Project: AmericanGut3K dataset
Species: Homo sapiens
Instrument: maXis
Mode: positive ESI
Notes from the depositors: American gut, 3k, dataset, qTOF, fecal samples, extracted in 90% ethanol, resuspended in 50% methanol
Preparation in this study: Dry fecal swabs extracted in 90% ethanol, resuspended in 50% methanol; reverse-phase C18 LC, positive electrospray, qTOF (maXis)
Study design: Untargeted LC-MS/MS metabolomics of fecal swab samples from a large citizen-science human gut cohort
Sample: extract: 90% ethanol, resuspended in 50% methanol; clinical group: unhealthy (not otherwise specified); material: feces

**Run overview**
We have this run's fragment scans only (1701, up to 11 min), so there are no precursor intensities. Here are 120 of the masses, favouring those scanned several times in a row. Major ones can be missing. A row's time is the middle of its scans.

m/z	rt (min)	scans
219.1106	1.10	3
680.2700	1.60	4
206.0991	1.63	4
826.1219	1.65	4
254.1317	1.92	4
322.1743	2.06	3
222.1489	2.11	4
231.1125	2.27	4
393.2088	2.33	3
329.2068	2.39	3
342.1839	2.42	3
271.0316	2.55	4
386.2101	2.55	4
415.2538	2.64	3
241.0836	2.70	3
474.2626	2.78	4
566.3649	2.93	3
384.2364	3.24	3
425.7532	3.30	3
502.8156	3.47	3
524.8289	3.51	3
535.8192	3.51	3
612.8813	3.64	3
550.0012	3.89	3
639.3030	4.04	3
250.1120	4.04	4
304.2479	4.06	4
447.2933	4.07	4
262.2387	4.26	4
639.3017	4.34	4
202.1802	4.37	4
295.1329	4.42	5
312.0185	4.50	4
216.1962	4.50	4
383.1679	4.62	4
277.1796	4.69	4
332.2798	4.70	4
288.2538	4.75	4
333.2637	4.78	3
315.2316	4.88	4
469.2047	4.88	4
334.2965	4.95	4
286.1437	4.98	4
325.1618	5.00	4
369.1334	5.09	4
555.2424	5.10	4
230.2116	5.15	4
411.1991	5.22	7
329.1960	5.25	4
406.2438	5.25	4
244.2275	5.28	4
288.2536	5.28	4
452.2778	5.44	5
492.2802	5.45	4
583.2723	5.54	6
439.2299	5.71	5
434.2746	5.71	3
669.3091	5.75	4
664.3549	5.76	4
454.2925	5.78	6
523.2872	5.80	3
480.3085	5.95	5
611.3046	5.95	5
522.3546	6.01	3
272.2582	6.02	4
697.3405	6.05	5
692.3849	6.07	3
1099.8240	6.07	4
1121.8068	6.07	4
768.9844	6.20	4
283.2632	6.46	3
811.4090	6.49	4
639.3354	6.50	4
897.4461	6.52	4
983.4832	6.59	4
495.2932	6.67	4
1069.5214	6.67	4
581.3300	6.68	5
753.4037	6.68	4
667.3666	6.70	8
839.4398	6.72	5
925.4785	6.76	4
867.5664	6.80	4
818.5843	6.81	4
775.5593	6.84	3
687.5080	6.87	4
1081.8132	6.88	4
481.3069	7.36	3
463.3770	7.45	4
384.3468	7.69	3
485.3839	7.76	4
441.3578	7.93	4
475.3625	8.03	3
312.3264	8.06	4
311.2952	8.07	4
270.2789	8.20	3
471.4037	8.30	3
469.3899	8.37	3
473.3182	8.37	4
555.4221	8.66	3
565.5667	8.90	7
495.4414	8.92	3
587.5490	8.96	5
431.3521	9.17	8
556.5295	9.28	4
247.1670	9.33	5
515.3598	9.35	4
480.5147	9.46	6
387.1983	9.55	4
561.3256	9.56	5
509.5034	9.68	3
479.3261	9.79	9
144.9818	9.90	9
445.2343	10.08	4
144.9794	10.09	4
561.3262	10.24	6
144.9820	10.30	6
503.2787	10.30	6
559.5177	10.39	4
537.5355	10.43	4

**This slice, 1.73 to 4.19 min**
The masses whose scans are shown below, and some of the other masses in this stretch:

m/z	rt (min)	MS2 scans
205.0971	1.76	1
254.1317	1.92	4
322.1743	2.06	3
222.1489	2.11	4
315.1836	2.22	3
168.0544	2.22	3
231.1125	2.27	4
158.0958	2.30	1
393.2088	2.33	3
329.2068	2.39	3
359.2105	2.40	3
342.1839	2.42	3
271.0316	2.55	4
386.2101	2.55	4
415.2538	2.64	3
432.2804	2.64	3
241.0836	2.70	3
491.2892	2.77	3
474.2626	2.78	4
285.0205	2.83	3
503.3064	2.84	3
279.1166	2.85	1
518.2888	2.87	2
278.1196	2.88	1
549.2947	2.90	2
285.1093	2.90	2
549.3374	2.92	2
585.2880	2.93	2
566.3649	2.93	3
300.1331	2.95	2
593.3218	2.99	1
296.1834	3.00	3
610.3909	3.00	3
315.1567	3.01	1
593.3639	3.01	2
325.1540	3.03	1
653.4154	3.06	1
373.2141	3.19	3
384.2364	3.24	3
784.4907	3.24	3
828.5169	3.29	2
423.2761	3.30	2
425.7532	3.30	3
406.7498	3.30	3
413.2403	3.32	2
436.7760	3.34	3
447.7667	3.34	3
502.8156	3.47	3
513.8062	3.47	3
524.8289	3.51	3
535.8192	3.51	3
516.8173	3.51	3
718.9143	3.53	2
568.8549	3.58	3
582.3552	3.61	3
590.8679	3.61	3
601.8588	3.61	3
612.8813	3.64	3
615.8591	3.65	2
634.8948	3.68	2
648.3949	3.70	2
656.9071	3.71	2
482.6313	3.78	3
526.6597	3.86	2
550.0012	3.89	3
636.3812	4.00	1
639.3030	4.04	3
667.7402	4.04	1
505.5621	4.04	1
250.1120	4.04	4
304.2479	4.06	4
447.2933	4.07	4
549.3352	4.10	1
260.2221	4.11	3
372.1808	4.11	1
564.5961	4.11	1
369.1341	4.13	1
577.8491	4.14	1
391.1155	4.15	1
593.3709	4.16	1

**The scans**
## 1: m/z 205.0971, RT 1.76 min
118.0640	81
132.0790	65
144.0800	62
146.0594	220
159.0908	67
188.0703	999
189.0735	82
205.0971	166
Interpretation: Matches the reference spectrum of Tryptophan. Formula C11H12N2O2, ion [M+H]+, structure c12ccccc1c(CC(N)C(=O)O)c[nH]2. The spectrum does not separate it from O=C(O)CNCc1c[nH]c2ccccc12. (Indoles and derivatives).
Peak formulas, by exact mass: 118.0640: C8H8N+ loss of C3H5NO2; 144.0800: C10H10N+ loss of CH3NO2; 146.0594: C9H8NO+ loss of C2H5NO; 159.0908: C10H11N2+ loss of CH2O2; 188.0703: C11H10NO2+ loss of NH3; 205.0971: precursor

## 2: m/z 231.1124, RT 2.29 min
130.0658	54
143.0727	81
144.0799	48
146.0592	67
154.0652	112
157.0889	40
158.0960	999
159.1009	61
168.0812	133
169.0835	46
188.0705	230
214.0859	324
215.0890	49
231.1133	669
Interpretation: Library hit: Tetrahydroharman-3-carboxylic acid; C13H14N2O2; [M+H]+; CC1NC(C(=O)O)Cc2c1[nH]c1ccccc21. Class: Alkaloids and derivatives > Harmala alkaloids.
Peak formulas, by exact mass: 144.0799: C10H10N+ loss of C3H5NO2; 146.0592: C9H8NO+ loss of C4H7NO; 154.0652: C11H8N+ loss of C2H7NO2; 158.0960: C11H12N+ loss of C2H3NO2; 168.0812: C12H10N+ loss of CH5NO2; 188.0705: C11H10NO2+ loss of C2H5N; 214.0859: C13H12NO2+ loss of NH3; 231.1133: precursor

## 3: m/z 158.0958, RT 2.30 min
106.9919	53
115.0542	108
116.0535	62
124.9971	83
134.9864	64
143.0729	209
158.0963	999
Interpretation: The ion is C11H12N+. Possibly formed in the source. Estimated probability 0.99.
Peak formulas, by exact mass: 115.0542: C9H7+ loss of C2H5N; 143.0729: C10H9N+•; 158.0963: precursor

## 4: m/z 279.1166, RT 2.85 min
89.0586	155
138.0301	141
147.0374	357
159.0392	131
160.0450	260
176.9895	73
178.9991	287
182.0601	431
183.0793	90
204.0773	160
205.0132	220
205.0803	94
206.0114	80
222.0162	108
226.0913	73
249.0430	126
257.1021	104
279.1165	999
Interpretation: Fragments with one fitting formula: 89.0586 C4H9O2+. Possible markers: 89.0586 (polyethylene glycol unit). No confident formula. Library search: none.

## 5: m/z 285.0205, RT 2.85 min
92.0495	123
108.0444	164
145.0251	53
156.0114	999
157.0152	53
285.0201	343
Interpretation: [M+H]+ of C10H9ClN4O2S, probably Sulfachloropyridazine, Nc1ccc(S(=O)(=O)Nc2ccc(Cl)nn2)cc1. Estimated probability 0.86. Class: Benzene and substituted derivatives.
Peak formulas, by exact mass: 92.0495: C6H6N+; 108.0444: C6H6NO+; 156.0114: C6H6NO2S+; 285.0201: precursor
Candidates for C10H9ClN4O2S [M+H]+, with the chance of each: 86% Sulfachloropyridazine, Nc1ccc(S(=O)(=O)Nc2ccc(Cl)nn2)cc1; 4% Sulfaclozine, Nc1ccc(S(=O)(=O)Nc2cncc(Cl)n2)cc1; 10% something else

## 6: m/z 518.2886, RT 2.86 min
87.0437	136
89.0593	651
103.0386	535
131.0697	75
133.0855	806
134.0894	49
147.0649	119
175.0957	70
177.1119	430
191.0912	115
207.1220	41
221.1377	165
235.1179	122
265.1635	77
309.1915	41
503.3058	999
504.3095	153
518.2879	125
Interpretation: Fragments with one fitting formula: 103.0386 C4H7O3+, 89.0593 C4H9O2+, 87.0437 C4H7O2+. Possible markers: 89.0593 (polyethylene glycol unit). No confident formula. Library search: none.

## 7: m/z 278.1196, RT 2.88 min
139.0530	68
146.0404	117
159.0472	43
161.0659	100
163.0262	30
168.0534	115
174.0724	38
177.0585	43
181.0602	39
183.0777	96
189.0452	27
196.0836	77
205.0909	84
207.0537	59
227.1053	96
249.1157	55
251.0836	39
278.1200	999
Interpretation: No confident formula. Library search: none.

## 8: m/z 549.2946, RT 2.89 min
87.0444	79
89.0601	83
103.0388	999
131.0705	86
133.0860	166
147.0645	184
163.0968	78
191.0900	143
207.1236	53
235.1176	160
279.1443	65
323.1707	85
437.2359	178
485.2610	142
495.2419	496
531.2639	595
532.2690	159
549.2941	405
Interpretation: Fragments with one fitting formula: 131.0705 C6H11O3+, 103.0388 C4H7O3+, 89.0601 C4H9O2+, 87.0444 C4H7O2+. No confident formula. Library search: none.

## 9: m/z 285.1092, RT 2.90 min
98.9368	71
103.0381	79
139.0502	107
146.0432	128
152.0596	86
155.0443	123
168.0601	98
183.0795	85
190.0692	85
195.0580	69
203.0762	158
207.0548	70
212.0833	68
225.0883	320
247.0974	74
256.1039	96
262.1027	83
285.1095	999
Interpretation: Best ion formula, uncertain: C15H18NaO4+.

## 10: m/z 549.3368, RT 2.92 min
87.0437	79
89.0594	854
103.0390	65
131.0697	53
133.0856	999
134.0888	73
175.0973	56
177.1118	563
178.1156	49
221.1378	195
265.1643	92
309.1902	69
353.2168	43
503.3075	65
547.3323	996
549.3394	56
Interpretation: Fragments with one fitting formula: 103.0390 C4H7O3+, 89.0594 C4H9O2+, 87.0437 C4H7O2+. Possible markers: 89.0594 (polyethylene glycol unit). No confident formula. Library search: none.

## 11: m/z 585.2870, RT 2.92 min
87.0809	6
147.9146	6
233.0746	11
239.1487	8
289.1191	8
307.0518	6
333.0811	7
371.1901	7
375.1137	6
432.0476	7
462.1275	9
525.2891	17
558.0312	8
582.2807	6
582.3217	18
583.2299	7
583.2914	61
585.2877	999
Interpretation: Best ion formula, uncertain: C24H50KO13+. This scan alone may not settle the call.

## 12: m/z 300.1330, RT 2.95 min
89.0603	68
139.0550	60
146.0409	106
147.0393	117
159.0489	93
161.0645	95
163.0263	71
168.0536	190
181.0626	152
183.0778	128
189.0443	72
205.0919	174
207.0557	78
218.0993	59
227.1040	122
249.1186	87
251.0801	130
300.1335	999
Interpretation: Best ion formula, uncertain: C16H18N3O3+. This scan alone may not settle the call.

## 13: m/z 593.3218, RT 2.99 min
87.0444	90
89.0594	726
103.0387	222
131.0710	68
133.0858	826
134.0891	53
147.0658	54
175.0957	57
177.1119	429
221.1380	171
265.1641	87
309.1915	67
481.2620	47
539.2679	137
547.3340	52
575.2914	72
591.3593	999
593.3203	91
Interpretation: Fragments with one fitting formula: 103.0387 C4H7O3+, 89.0594 C4H9O2+, 87.0444 C4H7O2+. Possible markers: 89.0594 (polyethylene glycol unit). No confident formula. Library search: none.

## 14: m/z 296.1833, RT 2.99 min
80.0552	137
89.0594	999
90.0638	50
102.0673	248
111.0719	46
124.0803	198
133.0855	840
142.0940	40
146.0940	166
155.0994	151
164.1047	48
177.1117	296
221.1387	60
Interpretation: Best ion formula, uncertain: C16H26NO4+. This scan alone may not settle the call. Estimated probability 0.66.

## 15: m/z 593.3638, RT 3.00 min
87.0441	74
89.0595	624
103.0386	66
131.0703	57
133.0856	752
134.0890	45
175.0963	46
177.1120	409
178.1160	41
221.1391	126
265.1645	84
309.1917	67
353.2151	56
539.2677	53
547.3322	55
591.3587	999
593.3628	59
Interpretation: Fragments with one fitting formula: 131.0703 C6H11O3+, 103.0386 C4H7O3+, 89.0595 C4H9O2+, 87.0441 C4H7O2+. Possible markers: 89.0595 (polyethylene glycol unit). No confident formula. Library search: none.

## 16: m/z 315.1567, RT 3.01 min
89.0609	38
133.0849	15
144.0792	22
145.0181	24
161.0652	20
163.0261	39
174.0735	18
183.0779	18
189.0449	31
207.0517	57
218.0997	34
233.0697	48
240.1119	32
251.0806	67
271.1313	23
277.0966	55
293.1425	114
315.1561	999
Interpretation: Best ion formula, uncertain: C19H23O4+. This scan alone may not settle the call.

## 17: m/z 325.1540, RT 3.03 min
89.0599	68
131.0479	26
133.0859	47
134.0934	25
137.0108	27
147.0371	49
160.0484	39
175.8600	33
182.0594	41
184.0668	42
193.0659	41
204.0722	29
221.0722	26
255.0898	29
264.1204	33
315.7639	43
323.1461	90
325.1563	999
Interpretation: Fragments with one fitting formula: 89.0599 C4H9O2+. Possible markers: 89.0599 (polyethylene glycol unit). No confident formula. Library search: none.

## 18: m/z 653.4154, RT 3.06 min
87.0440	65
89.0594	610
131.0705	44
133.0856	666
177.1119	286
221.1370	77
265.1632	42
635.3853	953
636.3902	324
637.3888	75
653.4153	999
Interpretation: Fragments with one fitting formula: 89.0594 C4H9O2+, 87.0440 C4H7O2+. Possible markers: 89.0594 (polyethylene glycol unit). No confident formula. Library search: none.

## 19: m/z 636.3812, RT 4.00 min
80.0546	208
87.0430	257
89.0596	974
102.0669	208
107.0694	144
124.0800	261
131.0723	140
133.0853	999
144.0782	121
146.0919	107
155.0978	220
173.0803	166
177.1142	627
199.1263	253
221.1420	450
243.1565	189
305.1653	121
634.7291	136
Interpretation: Best ion formula, uncertain: C27H58NO15+. This spectrum alone may not be enough to confirm it. Estimated probability 0.55.
Peak formulas, by exact mass: 87.0430: C4H7O2+; 89.0596: C4H9O2+; 107.0694: C4H11O3+; 173.0803: C8H13O4+

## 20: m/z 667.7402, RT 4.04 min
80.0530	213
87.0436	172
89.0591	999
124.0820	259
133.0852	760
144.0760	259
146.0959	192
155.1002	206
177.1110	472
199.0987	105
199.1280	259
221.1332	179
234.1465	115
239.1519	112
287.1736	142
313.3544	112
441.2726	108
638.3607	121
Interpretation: Fragments with one fitting formula: 146.0959 C10H12N+, 144.0760 C5H10N3O2+, 89.0591 C4H9O2+, 87.0436 C4H7O2+. Possible markers: 89.0591 (polyethylene glycol unit). No confident formula. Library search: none.

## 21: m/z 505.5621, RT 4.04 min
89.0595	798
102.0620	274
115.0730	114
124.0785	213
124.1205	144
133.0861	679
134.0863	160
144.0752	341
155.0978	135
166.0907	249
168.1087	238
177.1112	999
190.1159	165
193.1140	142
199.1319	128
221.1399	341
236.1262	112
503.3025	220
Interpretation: Fragments with one fitting formula: 89.0595 C4H9O2+. Possible markers: 89.0595 (polyethylene glycol unit). No confident formula. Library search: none.

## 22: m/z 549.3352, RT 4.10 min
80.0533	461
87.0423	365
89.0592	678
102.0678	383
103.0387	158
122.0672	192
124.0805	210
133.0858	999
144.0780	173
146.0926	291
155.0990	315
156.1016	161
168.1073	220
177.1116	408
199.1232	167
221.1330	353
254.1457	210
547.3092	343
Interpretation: Fragments with one fitting formula: 103.0387 C4H7O3+, 89.0592 C4H9O2+. Possible markers: 89.0592 (polyethylene glycol unit). No confident formula. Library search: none.

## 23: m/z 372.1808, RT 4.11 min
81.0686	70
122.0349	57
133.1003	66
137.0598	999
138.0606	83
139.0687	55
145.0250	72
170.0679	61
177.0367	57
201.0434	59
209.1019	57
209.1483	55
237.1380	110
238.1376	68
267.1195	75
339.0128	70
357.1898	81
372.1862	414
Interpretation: The ion is C21H26NO5+. Estimated probability 0.96.
Peak formulas, by exact mass: 137.0598: C8H9O2+

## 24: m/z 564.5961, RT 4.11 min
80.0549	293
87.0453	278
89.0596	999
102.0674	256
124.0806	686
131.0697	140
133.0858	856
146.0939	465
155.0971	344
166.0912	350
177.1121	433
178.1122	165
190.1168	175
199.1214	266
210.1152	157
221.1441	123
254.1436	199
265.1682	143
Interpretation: Fragments with one fitting formula: 89.0596 C4H9O2+. Possible markers: 89.0596 (polyethylene glycol unit). No confident formula. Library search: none.

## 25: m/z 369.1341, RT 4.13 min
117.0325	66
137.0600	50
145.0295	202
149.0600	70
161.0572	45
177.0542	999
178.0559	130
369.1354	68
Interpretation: C21H21O6+; most likely C21H20O6 as [M+H]+. No structure assigned. This scan alone may not settle the call. Estimated probability 0.85.
Peak formulas, by exact mass: 117.0325: C8H5O+; 137.0600: C8H9O2+; 149.0600: C9H9O2+; 177.0542: C10H9O3+; 369.1354: precursor

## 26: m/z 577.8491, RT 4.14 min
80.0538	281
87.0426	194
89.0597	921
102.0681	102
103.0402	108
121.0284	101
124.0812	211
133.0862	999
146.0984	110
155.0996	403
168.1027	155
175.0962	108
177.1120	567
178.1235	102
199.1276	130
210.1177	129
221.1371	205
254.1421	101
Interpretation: Fragments with one fitting formula: 89.0597 C4H9O2+. Possible markers: 89.0597 (polyethylene glycol unit). No confident formula. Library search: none.

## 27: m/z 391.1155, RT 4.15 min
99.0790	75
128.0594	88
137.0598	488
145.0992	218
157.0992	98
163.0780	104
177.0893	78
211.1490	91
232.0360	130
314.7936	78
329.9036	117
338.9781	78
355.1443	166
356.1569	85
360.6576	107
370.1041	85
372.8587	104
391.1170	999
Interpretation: Elutes with scan 25, and together they fit one molecule, C21H20O6, as [M+H]+ there and [M+Na]+ here. The ion is then C21H20NaO6+.

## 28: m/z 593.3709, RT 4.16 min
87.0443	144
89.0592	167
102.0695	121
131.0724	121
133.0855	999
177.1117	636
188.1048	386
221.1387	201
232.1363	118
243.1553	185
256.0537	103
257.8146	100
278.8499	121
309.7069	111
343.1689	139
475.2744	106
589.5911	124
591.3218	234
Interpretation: Fragments with one fitting formula: 89.0592 C4H9O2+, 87.0443 C4H7O2+. Possible markers: 89.0592 (polyethylene glycol unit). No confident formula. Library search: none.

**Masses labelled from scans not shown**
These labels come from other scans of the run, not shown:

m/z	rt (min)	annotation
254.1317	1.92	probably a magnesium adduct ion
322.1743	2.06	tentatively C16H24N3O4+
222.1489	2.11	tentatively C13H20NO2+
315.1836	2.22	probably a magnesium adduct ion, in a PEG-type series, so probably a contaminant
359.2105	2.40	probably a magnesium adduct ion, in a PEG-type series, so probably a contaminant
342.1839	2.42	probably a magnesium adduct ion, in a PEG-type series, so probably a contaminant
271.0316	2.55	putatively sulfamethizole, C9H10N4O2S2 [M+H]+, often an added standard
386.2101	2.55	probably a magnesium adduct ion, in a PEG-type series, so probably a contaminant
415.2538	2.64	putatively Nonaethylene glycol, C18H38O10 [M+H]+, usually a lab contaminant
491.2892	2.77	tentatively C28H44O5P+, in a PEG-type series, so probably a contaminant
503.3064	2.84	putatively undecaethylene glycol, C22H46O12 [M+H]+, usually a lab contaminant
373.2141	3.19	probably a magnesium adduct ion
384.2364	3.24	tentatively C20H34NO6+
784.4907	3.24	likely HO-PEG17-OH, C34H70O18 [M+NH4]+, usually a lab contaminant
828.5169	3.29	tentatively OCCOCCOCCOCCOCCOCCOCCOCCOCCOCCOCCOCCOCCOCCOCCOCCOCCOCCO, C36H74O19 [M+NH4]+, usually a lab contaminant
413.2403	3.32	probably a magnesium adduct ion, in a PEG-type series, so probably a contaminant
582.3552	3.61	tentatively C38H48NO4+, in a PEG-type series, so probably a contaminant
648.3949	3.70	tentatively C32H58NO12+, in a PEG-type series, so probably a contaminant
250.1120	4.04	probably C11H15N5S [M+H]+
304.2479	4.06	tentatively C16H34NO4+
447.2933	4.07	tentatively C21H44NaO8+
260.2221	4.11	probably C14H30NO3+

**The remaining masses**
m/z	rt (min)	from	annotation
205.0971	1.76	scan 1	putatively Tryptophan or an isomer, C11H12N2O2 [M+H]+
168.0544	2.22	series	probably a PEG-type polymer or detergent, one of a series with steps of C2H4O
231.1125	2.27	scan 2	putatively Tetrahydroharman-3-carboxylic acid, C13H14N2O2 [M+H]+
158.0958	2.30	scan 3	C11H12N+
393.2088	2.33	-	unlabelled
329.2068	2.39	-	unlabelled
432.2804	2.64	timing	probably [M+NH4]+ of the molecule that gives 415.2538 (putatively Nonaethylene glycol), usually a lab contaminant
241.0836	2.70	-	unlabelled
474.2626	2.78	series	probably a PEG-type polymer or detergent, one of a series with steps of C2H4O
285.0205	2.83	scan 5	likely Sulfachloropyridazine, C10H9ClN4O2S [M+H]+, often an added standard
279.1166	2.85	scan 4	unlabelled
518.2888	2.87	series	probably a PEG-type polymer or detergent, one of a series with steps of C2H4O
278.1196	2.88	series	probably a PEG-type polymer or detergent, one of a series with steps of C2H4O
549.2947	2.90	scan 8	unlabelled
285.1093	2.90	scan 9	tentatively C15H18NaO4+
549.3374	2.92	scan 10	unlabelled
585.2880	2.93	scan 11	tentatively C24H50KO13+
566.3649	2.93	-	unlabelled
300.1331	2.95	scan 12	tentatively C16H18N3O3+
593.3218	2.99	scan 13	unlabelled
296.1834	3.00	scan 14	tentatively C16H26NO4+
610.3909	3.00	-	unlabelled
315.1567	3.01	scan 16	tentatively C19H23O4+
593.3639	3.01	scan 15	unlabelled
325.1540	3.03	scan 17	unlabelled
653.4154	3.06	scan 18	unlabelled
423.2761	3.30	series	probably a PEG-type polymer or detergent, one of a series with steps of C2H4O
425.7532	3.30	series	probably a PEG-type polymer or detergent, one of a series with steps of C2H4O
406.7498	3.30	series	probably a PEG-type polymer or detergent, one of a series with steps of C2H4O
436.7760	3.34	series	probably a PEG-type polymer or detergent, one of a series with steps of C2H4O
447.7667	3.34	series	probably a PEG-type polymer or detergent, one of a series with steps of C2H4O
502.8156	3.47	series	probably a PEG-type polymer or detergent, one of a series with steps of C2H4O
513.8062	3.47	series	probably a PEG-type polymer or detergent, one of a series with steps of C2H4O
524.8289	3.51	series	probably a PEG-type polymer or detergent, one of a series with steps of C2H4O
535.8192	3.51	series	probably a PEG-type polymer or detergent, one of a series with steps of C2H4O
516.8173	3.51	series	probably a PEG-type polymer or detergent, one of a series with steps of C2H4O
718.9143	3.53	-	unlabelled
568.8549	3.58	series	probably a PEG-type polymer or detergent, one of a series with steps of C2H4O
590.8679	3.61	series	probably a PEG-type polymer or detergent, one of a series with steps of C2H4O
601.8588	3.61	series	probably a PEG-type polymer or detergent, one of a series with steps of C2H4O
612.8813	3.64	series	probably a PEG-type polymer or detergent, one of a series with steps of C2H4O
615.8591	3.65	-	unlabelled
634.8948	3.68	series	probably a PEG-type polymer or detergent, one of a series with steps of C2H4O
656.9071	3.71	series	probably a PEG-type polymer or detergent, one of a series with steps of C2H4O
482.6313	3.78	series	probably a PEG-type polymer or detergent, one of a series with steps of C2H4O
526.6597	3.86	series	probably a PEG-type polymer or detergent, one of a series with steps of C2H4O
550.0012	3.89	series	probably a PEG-type polymer or detergent, one of a series with steps of C2H4O
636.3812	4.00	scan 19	tentatively C27H58NO15+
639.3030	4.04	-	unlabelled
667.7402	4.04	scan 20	unlabelled
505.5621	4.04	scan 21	unlabelled
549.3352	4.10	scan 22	unlabelled
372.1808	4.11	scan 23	C21H26NO5+
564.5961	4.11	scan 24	unlabelled
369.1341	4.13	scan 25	probably C21H20O6 [M+H]+
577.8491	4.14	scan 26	unlabelled
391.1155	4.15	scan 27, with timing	probably [M+Na]+ of the molecule that gives 369.1341 (C21H20O6)
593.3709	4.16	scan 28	unlabelled

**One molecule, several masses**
- At 2.64 min, 2 masses probably come from one molecule, putatively Nonaethylene glycol (C18H38O10), usually a lab contaminant: 415.2538 [M+H]+ and 432.2804 [M+NH4]+.
- At 4.13 min, 2 masses probably come from one molecule, C21H20O6: 369.1341 [M+H]+ and 391.1155 [M+Na]+.